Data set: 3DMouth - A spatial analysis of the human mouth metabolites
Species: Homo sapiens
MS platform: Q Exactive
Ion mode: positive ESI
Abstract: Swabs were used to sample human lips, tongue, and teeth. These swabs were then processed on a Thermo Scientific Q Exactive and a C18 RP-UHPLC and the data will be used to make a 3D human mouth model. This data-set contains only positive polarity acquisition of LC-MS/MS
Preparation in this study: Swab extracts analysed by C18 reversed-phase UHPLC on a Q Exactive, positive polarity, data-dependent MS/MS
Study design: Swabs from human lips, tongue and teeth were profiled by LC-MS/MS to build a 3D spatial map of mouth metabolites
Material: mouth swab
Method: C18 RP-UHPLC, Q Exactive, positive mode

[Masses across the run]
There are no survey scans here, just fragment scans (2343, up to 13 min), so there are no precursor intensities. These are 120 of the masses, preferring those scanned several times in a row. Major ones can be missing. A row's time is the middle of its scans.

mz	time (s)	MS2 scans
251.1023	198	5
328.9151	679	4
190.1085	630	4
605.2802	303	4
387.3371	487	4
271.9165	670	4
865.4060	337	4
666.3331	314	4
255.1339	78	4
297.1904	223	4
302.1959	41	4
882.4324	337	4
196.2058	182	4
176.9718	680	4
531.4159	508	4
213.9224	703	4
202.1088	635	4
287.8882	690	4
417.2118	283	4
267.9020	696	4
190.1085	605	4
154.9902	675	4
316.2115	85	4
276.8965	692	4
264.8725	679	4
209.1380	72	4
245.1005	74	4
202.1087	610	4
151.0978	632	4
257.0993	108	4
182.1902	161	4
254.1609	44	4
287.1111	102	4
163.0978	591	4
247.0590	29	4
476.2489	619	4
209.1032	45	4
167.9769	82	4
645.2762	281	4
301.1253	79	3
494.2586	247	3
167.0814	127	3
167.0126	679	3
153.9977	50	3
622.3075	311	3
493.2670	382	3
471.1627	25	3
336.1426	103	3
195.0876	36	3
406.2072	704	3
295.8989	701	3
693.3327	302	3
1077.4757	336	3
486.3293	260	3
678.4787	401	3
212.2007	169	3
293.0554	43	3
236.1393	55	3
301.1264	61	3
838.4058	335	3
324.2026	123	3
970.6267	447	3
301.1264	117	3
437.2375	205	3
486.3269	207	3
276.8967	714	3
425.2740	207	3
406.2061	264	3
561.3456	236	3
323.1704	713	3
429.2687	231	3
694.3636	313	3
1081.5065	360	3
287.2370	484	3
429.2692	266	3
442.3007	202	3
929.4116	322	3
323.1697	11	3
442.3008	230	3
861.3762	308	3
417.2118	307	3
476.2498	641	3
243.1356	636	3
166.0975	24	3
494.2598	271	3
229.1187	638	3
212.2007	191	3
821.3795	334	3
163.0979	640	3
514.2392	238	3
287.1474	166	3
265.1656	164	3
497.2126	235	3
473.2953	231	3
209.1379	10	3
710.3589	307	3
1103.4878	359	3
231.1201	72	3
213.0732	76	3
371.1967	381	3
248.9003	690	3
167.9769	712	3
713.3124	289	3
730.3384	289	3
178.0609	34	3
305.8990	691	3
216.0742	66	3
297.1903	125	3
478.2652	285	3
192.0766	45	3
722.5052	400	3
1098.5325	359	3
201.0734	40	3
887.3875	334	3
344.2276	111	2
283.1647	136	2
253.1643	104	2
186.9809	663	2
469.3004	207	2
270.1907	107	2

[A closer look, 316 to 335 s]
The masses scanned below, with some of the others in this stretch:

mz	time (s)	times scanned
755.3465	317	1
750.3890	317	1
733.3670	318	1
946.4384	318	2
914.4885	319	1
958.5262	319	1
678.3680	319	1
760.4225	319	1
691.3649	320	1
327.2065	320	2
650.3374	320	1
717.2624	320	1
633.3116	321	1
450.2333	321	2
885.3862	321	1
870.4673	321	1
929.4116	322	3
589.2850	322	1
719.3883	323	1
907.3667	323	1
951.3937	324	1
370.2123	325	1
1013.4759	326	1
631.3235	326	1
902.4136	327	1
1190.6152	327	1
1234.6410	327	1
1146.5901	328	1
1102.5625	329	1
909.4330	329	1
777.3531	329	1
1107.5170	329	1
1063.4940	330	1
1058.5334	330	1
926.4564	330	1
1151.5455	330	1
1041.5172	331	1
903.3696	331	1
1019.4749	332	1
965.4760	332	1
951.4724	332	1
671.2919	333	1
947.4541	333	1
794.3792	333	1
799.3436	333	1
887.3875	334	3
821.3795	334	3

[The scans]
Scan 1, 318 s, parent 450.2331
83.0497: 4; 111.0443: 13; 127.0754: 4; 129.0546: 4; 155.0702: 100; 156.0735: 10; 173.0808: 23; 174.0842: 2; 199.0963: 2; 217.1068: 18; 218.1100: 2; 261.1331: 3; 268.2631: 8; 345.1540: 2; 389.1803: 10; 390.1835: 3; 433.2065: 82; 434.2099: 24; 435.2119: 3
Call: [M+NH4]+ of C20H32O10, probably 1,4,7,14,17,20-hexaoxacyclohexacosane-8,13,21,26-tetrone, O=C1CCCCC(=O)OCCOCCOC(=O)CCCCC(=O)OCCOCCO1. (p = 0.74). Likely class: Carboxylic acids and derivatives.
Peaks: 433.2065 C20H33O10+ loss of NH3; 389.1803 C18H29O9+ loss of C2H7NO; 217.1068 C10H17O5+; 173.0808 C8H13O4+; 111.0443 C6H7O2+; 83.0497 C5H7O+
Possible structures for C20H32O10 [M+NH4]+ (probability): 1,4,7,14,17,20-hexaoxacyclohexacosane-8,13,21,26-tetrone, O=C1CCCCC(=O)OCCOCCOC(=O)CCCCC(=O)OCCOCCO1 (74%); other (26%)

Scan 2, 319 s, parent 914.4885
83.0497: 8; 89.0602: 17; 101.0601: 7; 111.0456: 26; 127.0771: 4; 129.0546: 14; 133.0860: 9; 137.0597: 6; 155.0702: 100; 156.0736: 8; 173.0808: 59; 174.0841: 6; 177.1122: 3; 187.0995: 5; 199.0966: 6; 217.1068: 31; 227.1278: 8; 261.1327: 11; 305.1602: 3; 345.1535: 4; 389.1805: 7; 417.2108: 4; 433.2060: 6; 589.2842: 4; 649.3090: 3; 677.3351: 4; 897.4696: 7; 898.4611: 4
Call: By mass alone: 111.0456 C6H7O2+, 89.0602 C4H9O2+. Often a marker: 89.0602 (polyethylene glycol unit); isomers are possible. No confident formula. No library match.

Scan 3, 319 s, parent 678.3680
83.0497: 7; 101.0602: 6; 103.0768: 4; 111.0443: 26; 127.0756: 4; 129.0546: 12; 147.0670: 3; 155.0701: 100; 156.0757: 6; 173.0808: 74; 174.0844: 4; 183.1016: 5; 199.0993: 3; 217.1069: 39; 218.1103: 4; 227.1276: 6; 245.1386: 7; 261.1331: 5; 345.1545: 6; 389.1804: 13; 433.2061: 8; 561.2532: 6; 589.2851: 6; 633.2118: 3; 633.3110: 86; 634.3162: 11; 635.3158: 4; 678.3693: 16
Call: Mass differences fit C2H7N to 633.3110. Tentative formulas, best first: C32H56NO14+, score 0.41. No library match.

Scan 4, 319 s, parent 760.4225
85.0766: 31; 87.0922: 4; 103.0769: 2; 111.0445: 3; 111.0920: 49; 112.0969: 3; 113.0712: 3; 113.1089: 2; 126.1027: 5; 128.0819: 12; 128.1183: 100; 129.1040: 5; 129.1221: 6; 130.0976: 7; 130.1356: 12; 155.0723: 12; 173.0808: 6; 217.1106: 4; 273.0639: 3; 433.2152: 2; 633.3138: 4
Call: By mass alone: 111.0920 C6H11N2+, 85.0766 C4H9N2+. No confident formula. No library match.

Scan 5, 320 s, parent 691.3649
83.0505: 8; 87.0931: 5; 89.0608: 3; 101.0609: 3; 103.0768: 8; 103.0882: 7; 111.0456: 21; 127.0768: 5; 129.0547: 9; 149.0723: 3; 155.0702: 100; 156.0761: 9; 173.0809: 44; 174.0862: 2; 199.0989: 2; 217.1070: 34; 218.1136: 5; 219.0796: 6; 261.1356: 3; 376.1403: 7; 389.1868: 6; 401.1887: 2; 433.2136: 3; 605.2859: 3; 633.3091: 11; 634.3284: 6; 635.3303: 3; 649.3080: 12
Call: Composition C32H55N2O14+; not identified further. Another ion of the same compound would help confirm this. (p = 0.94).
Peaks: 633.3091 C30H49O14+ loss of C2H6N2; 376.1403 C19H22NO7+; 219.0796 C16H11O+; 217.1070 C10H17O5+; 173.0809 C8H13O4+; 129.0547 C6H9O3+; 127.0768 C7H11O2+; 111.0456 C6H7O2+; 103.0768 C5H11O2+; 87.0931 C4H11N2+; 83.0505 C5H7O+

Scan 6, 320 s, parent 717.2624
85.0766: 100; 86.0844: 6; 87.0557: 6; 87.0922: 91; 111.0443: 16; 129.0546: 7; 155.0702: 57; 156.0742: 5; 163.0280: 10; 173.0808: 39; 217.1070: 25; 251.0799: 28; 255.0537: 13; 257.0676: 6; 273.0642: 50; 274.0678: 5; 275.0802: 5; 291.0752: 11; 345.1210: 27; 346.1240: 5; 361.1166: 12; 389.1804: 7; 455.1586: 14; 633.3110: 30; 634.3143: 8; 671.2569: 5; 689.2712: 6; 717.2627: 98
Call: By mass alone: 87.0922 C4H11N2+, 87.0557 C3H7N2O+, 85.0766 C4H9N2+. Tentative formulas, best first: C33H41N4O14+, score 0.24. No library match.

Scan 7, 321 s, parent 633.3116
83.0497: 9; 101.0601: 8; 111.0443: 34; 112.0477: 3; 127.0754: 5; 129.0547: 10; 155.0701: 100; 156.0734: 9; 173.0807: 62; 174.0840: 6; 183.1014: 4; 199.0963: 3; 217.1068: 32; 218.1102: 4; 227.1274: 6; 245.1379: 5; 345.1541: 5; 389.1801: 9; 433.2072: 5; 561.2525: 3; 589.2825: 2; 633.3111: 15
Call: Ion formula probably C30H49O14+. (p = 0.69).
Peaks: 633.3111 precursor; 433.2072 C20H33O10+; 389.1801 C18H29O9+; 345.1541 C16H25O8+; 245.1379 C12H21O5+; 227.1274 C12H19O4+; 217.1068 C10H17O5+; 173.0807 C8H13O4+; 129.0547 C6H9O3+; 127.0754 C7H11O2+; 111.0443 C6H7O2+; 101.0601 C5H9O2+; 83.0497 C5H7O+

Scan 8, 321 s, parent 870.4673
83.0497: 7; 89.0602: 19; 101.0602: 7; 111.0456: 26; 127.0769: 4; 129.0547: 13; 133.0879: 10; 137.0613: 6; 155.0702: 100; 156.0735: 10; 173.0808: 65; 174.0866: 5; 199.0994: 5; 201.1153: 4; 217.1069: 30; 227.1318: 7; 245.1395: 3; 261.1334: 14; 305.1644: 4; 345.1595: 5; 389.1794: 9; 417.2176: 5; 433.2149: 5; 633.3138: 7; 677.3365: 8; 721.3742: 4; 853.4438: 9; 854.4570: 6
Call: By mass alone: 137.0613 C8H9O2+, 111.0456 C6H7O2+, 89.0602 C4H9O2+. Often a marker: 89.0602 (polyethylene glycol unit); isomers are possible. No confident formula. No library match.

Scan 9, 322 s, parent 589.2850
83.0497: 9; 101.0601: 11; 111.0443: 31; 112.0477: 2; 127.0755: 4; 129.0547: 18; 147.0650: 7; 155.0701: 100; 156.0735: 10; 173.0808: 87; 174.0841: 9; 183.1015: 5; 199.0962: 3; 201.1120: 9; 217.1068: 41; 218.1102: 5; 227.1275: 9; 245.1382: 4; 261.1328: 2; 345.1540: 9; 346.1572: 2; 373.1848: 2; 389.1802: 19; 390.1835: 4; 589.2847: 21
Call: Ion formula probably C28H45O13+. (p = 0.85).
Peaks: 589.2847 precursor; 389.1802 C18H29O9+; 345.1540 C16H25O8+; 227.1275 C12H19O4+; 217.1068 C10H17O5+; 201.1120 C10H17O4+; 183.1015 C10H15O3+; 173.0808 C8H13O4+; 147.0650 C6H11O4+; 129.0547 C6H9O3+; 127.0755 C7H11O2+; 111.0443 C6H7O2+; 101.0601 C5H9O2+; 83.0497 C5H7O+

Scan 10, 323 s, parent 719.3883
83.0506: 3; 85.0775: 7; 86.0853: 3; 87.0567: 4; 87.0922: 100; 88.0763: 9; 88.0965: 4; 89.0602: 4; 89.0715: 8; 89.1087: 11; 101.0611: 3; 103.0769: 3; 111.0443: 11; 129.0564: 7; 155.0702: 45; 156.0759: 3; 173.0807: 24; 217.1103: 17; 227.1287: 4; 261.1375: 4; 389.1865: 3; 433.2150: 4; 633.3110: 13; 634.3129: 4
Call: By mass alone: 89.1087 C4H13N2+, 89.0715 C3H9N2O+, 88.0763 C4H10NO+, 87.0922 C4H11N2+. No confident formula. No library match.

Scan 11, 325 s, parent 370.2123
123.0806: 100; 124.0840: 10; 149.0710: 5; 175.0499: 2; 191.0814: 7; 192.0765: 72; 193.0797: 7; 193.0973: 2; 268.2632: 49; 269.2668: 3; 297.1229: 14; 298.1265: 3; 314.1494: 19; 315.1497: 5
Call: Likely formula C21H27N3O3 ([M+H]+, ion C21H28N3O3+). (p = 0.87).
Peaks: 314.1494 C17H20N3O3+ loss of C4H8; 297.1229 C17H17N2O3+ loss of C4H11N; 192.0765 C9H10N3O2+; 191.0814 C10H11N2O2+; 149.0710 C8H9N2O+; 123.0806 C8H11O+

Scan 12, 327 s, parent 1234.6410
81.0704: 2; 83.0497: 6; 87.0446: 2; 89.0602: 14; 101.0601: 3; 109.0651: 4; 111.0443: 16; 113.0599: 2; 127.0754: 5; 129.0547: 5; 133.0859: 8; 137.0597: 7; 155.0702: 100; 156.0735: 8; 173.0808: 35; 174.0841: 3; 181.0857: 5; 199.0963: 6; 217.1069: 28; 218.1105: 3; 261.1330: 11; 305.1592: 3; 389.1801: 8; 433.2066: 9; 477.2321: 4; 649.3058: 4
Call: Ion formula probably C56H100NO28+. Another ion of the same compound would help confirm this. (p = 0.52).
Peaks: 433.2066 C20H33O10+; 389.1801 C18H29O9+; 261.1330 C12H21O6+; 217.1069 C10H17O5+; 199.0963 C10H15O4+; 181.0857 C10H13O3+; 173.0808 C8H13O4+; 137.0597 C8H9O2+; 129.0547 C6H9O3+; 127.0754 C7H11O2+; 111.0443 C6H7O2+; 89.0602 C4H9O2+; 83.0497 C5H7O+

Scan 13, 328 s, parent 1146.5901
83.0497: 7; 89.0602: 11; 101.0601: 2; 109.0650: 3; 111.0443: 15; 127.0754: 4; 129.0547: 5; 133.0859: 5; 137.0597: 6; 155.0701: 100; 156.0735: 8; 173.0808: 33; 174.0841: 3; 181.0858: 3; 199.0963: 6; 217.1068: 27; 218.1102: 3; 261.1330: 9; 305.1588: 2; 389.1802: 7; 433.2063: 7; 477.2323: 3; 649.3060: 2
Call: Likely formula C26H44O13 ([2M+NH4]+, ion C52H92NO26+). (p = 0.79). Likely class: Carboxylic acids and derivatives. Another ion of the same compound would help confirm this.
Peaks: 433.2063 C20H33O10+; 389.1802 C18H29O9+; 261.1330 C12H21O6+; 217.1068 C10H17O5+; 199.0963 C10H15O4+; 173.0808 C8H13O4+; 137.0597 C8H9O2+; 129.0547 C6H9O3+; 127.0754 C7H11O2+; 111.0443 C6H7O2+; 89.0602 C4H9O2+; 83.0497 C5H7O+

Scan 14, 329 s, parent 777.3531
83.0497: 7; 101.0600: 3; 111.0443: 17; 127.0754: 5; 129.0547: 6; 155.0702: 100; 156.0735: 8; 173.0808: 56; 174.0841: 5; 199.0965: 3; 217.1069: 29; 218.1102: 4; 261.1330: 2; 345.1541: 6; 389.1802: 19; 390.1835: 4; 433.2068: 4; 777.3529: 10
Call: Likely formula C18H28O9 ([2M+H]+, ion C36H57O18+). Another ion of the same compound would help confirm this. (p = 0.75).
Peaks: 777.3529 precursor; 433.2068 C20H33O10+; 389.1802 C18H29O9+; 345.1541 C16H25O8+; 217.1069 C10H17O5+; 173.0808 C8H13O4+; 129.0547 C6H9O3+; 127.0754 C7H11O2+; 111.0443 C6H7O2+; 83.0497 C5H7O+

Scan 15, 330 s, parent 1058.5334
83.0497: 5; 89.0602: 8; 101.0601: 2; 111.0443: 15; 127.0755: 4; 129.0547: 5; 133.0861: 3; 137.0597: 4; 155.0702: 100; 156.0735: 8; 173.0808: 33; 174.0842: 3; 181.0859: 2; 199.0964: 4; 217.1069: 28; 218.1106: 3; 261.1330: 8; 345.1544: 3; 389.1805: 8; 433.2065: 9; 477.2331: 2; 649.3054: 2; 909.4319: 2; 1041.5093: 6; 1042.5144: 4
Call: Ion formula probably C48H84NO24+. (p = 0.53).
Peaks: 1041.5093 C48H81O24+ loss of NH3; 433.2065 C20H33O10+; 389.1805 C18H29O9+; 261.1330 C12H21O6+; 217.1069 C10H17O5+; 199.0964 C10H15O4+; 173.0808 C8H13O4+; 137.0597 C8H9O2+; 129.0547 C6H9O3+; 127.0755 C7H11O2+; 111.0443 C6H7O2+; 89.0602 C4H9O2+; 83.0497 C5H7O+

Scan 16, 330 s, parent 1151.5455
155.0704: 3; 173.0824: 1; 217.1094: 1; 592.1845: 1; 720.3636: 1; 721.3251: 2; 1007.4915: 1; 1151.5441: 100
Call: Comes out with scan 13, and the two masses fit one molecule, C26H44O13, as [2M+NH4]+ there and [2M+Na]+ here. So this ion is probably C52H88NaO26+.
Peaks: 1151.5441 precursor; 720.3636 C34H56O16+•; 217.1094 C10H17O5+; 173.0824 C8H13O4+

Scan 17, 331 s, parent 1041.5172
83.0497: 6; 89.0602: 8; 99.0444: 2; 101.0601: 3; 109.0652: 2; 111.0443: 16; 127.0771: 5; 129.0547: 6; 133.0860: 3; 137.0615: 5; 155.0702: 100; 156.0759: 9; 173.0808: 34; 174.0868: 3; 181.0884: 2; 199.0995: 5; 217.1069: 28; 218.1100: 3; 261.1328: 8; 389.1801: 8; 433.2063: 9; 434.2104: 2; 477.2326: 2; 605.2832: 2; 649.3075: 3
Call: Ion formula probably C48H81O24+. Another ion of the same compound would help confirm this. (p = 0.70).
Peaks: 433.2063 C20H33O10+; 389.1801 C18H29O9+; 261.1328 C12H21O6+; 217.1069 C10H17O5+; 173.0808 C8H13O4+; 129.0547 C6H9O3+; 111.0443 C6H7O2+; 89.0602 C4H9O2+; 83.0497 C5H7O+

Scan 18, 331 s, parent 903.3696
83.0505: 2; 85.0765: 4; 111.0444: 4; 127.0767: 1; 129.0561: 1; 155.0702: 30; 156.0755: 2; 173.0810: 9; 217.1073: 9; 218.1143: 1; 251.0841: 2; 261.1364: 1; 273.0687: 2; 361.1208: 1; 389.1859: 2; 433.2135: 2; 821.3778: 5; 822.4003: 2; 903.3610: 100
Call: Ion formula probably C40H64KO20+. Another ion of the same compound would help confirm this. (p = 0.64).
Peaks: 903.3610 precursor; 433.2135 C26H34KO3+; 389.1859 C24H30KO2+; 251.0841 C15H16KO+; 217.1073 C10H17O5+; 173.0810 C8H13O4+; 111.0444 C6H7O2+; 83.0505 C5H7O+

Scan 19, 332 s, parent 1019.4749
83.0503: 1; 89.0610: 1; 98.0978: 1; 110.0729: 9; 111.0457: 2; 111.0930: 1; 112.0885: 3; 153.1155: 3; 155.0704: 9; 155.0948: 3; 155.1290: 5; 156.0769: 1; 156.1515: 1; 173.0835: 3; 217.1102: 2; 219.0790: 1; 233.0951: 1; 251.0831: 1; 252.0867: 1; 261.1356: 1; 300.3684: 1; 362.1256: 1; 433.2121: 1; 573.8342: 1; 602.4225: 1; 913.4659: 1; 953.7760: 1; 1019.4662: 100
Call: By mass alone: 111.0930 C6H11N2+, 98.0978 C6H12N+, 89.0610 C4H9O2+, 83.0503 C5H7O+. No confident formula. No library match.

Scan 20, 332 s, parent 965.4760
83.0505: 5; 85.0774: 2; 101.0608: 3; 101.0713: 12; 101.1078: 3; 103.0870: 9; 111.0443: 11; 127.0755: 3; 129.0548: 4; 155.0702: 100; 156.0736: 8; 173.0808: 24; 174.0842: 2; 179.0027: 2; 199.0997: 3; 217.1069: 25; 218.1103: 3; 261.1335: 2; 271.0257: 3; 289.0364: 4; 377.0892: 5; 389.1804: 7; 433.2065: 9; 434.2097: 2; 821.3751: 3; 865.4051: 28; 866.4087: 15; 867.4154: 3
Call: By mass alone: 103.0870 C4H11N2O+, 101.0713 C4H9N2O+. No confident formula. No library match.

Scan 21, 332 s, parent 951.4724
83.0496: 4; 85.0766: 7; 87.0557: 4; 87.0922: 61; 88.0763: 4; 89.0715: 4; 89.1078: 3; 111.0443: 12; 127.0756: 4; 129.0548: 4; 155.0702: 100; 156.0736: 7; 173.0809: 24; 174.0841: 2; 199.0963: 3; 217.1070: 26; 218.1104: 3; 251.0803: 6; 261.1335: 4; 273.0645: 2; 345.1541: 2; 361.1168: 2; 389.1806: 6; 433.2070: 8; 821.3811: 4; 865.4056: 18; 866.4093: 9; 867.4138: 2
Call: By mass alone: 87.0922 C4H11N2+, 85.0766 C4H9N2+. No confident formula. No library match.

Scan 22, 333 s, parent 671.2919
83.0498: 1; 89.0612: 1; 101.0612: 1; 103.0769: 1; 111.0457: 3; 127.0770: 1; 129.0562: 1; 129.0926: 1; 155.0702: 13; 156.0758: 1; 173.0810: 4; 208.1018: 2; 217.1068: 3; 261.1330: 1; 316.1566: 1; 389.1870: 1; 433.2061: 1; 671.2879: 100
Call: Likely formula C30H48O15 ([M+Na]+, ion C30H48NaO15+). (p = 0.84). Likely class: Carboxylic acids and derivatives. Another ion of the same compound would help confirm this.
Peaks: 671.2879 precursor; 173.0810 C8H13O4+; 129.0926 C7H13O2+; 129.0562 C6H9O3+; 127.0770 C7H11O2+; 103.0769 C5H11O2+; 101.0612 C5H9O2+; 89.0612 C4H9O2+; 83.0498 C5H7O+

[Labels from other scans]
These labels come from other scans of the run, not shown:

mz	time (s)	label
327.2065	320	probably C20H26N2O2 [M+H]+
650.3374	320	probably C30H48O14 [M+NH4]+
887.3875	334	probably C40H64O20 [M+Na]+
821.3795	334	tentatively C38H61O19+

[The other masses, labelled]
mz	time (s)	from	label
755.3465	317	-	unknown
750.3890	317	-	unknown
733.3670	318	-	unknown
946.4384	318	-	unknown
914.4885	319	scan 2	unknown
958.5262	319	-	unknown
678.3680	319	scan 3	unknown
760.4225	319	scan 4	unknown
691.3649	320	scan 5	probably C32H55N2O14+
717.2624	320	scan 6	unknown
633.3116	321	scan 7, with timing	probably [M+H]+ of the molecule that gives 650.3374 (C30H48O14)
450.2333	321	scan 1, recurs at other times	likely 1,4,7,14,17,20-hexaoxacyclohexacosane-8,13,21,26-tetrone, C20H32O10 [M+NH4]+, usually a lab contaminant (perhaps background, or a peak's tail)
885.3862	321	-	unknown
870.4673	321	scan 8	unknown
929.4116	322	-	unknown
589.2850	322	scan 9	tentatively C28H45O13+
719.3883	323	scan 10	unknown
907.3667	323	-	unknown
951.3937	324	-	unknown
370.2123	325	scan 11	probably C21H27N3O3 [M+H]+
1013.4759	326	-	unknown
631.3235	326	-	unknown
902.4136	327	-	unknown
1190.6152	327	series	likely an ethoxylated polymer, in a series with steps of C2H4O
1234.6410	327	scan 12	tentatively C56H100NO28+, in a PEG-type series, so probably a contaminant
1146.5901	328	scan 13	probably C26H44O13 [2M+NH4]+, in a PEG-type series, so probably a contaminant
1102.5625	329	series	likely an ethoxylated polymer, in a series with steps of C2H4O
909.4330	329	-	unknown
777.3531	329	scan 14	probably C18H28O9 [2M+H]+
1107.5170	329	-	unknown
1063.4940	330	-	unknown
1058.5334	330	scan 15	tentatively C48H84NO24+, in a PEG-type series, so probably a contaminant
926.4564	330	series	likely an ethoxylated polymer, in a series with steps of C2H4O
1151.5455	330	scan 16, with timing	probably [2M+Na]+ of the molecule that gives 1146.5901 (C26H44O13), in a PEG-type series, so probably a contaminant
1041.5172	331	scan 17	tentatively C48H81O24+
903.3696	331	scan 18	tentatively C40H64KO20+
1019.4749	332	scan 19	unknown
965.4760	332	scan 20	unknown
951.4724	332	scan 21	unknown
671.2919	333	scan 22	probably C30H48O15 [M+Na]+
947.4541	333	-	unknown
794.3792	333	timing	probably [2M+NH4]+ of the molecule that gives 777.3531 (C18H28O9)
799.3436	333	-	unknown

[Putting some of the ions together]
- At 320 s, 2 masses probably come from one molecule, C30H48O14: 650.3374 [M+NH4]+ and 633.3116 [M+H]+.
- At 328 s, 2 masses probably come from one molecule, C26H44O13, in a PEG-type series, so probably a contaminant: 1146.5901 [2M+NH4]+ and 1151.5455 [2M+Na]+.
- At 329 s, 2 masses probably come from one molecule, C18H28O9: 777.3531 [2M+H]+ and 794.3792 [2M+NH4]+.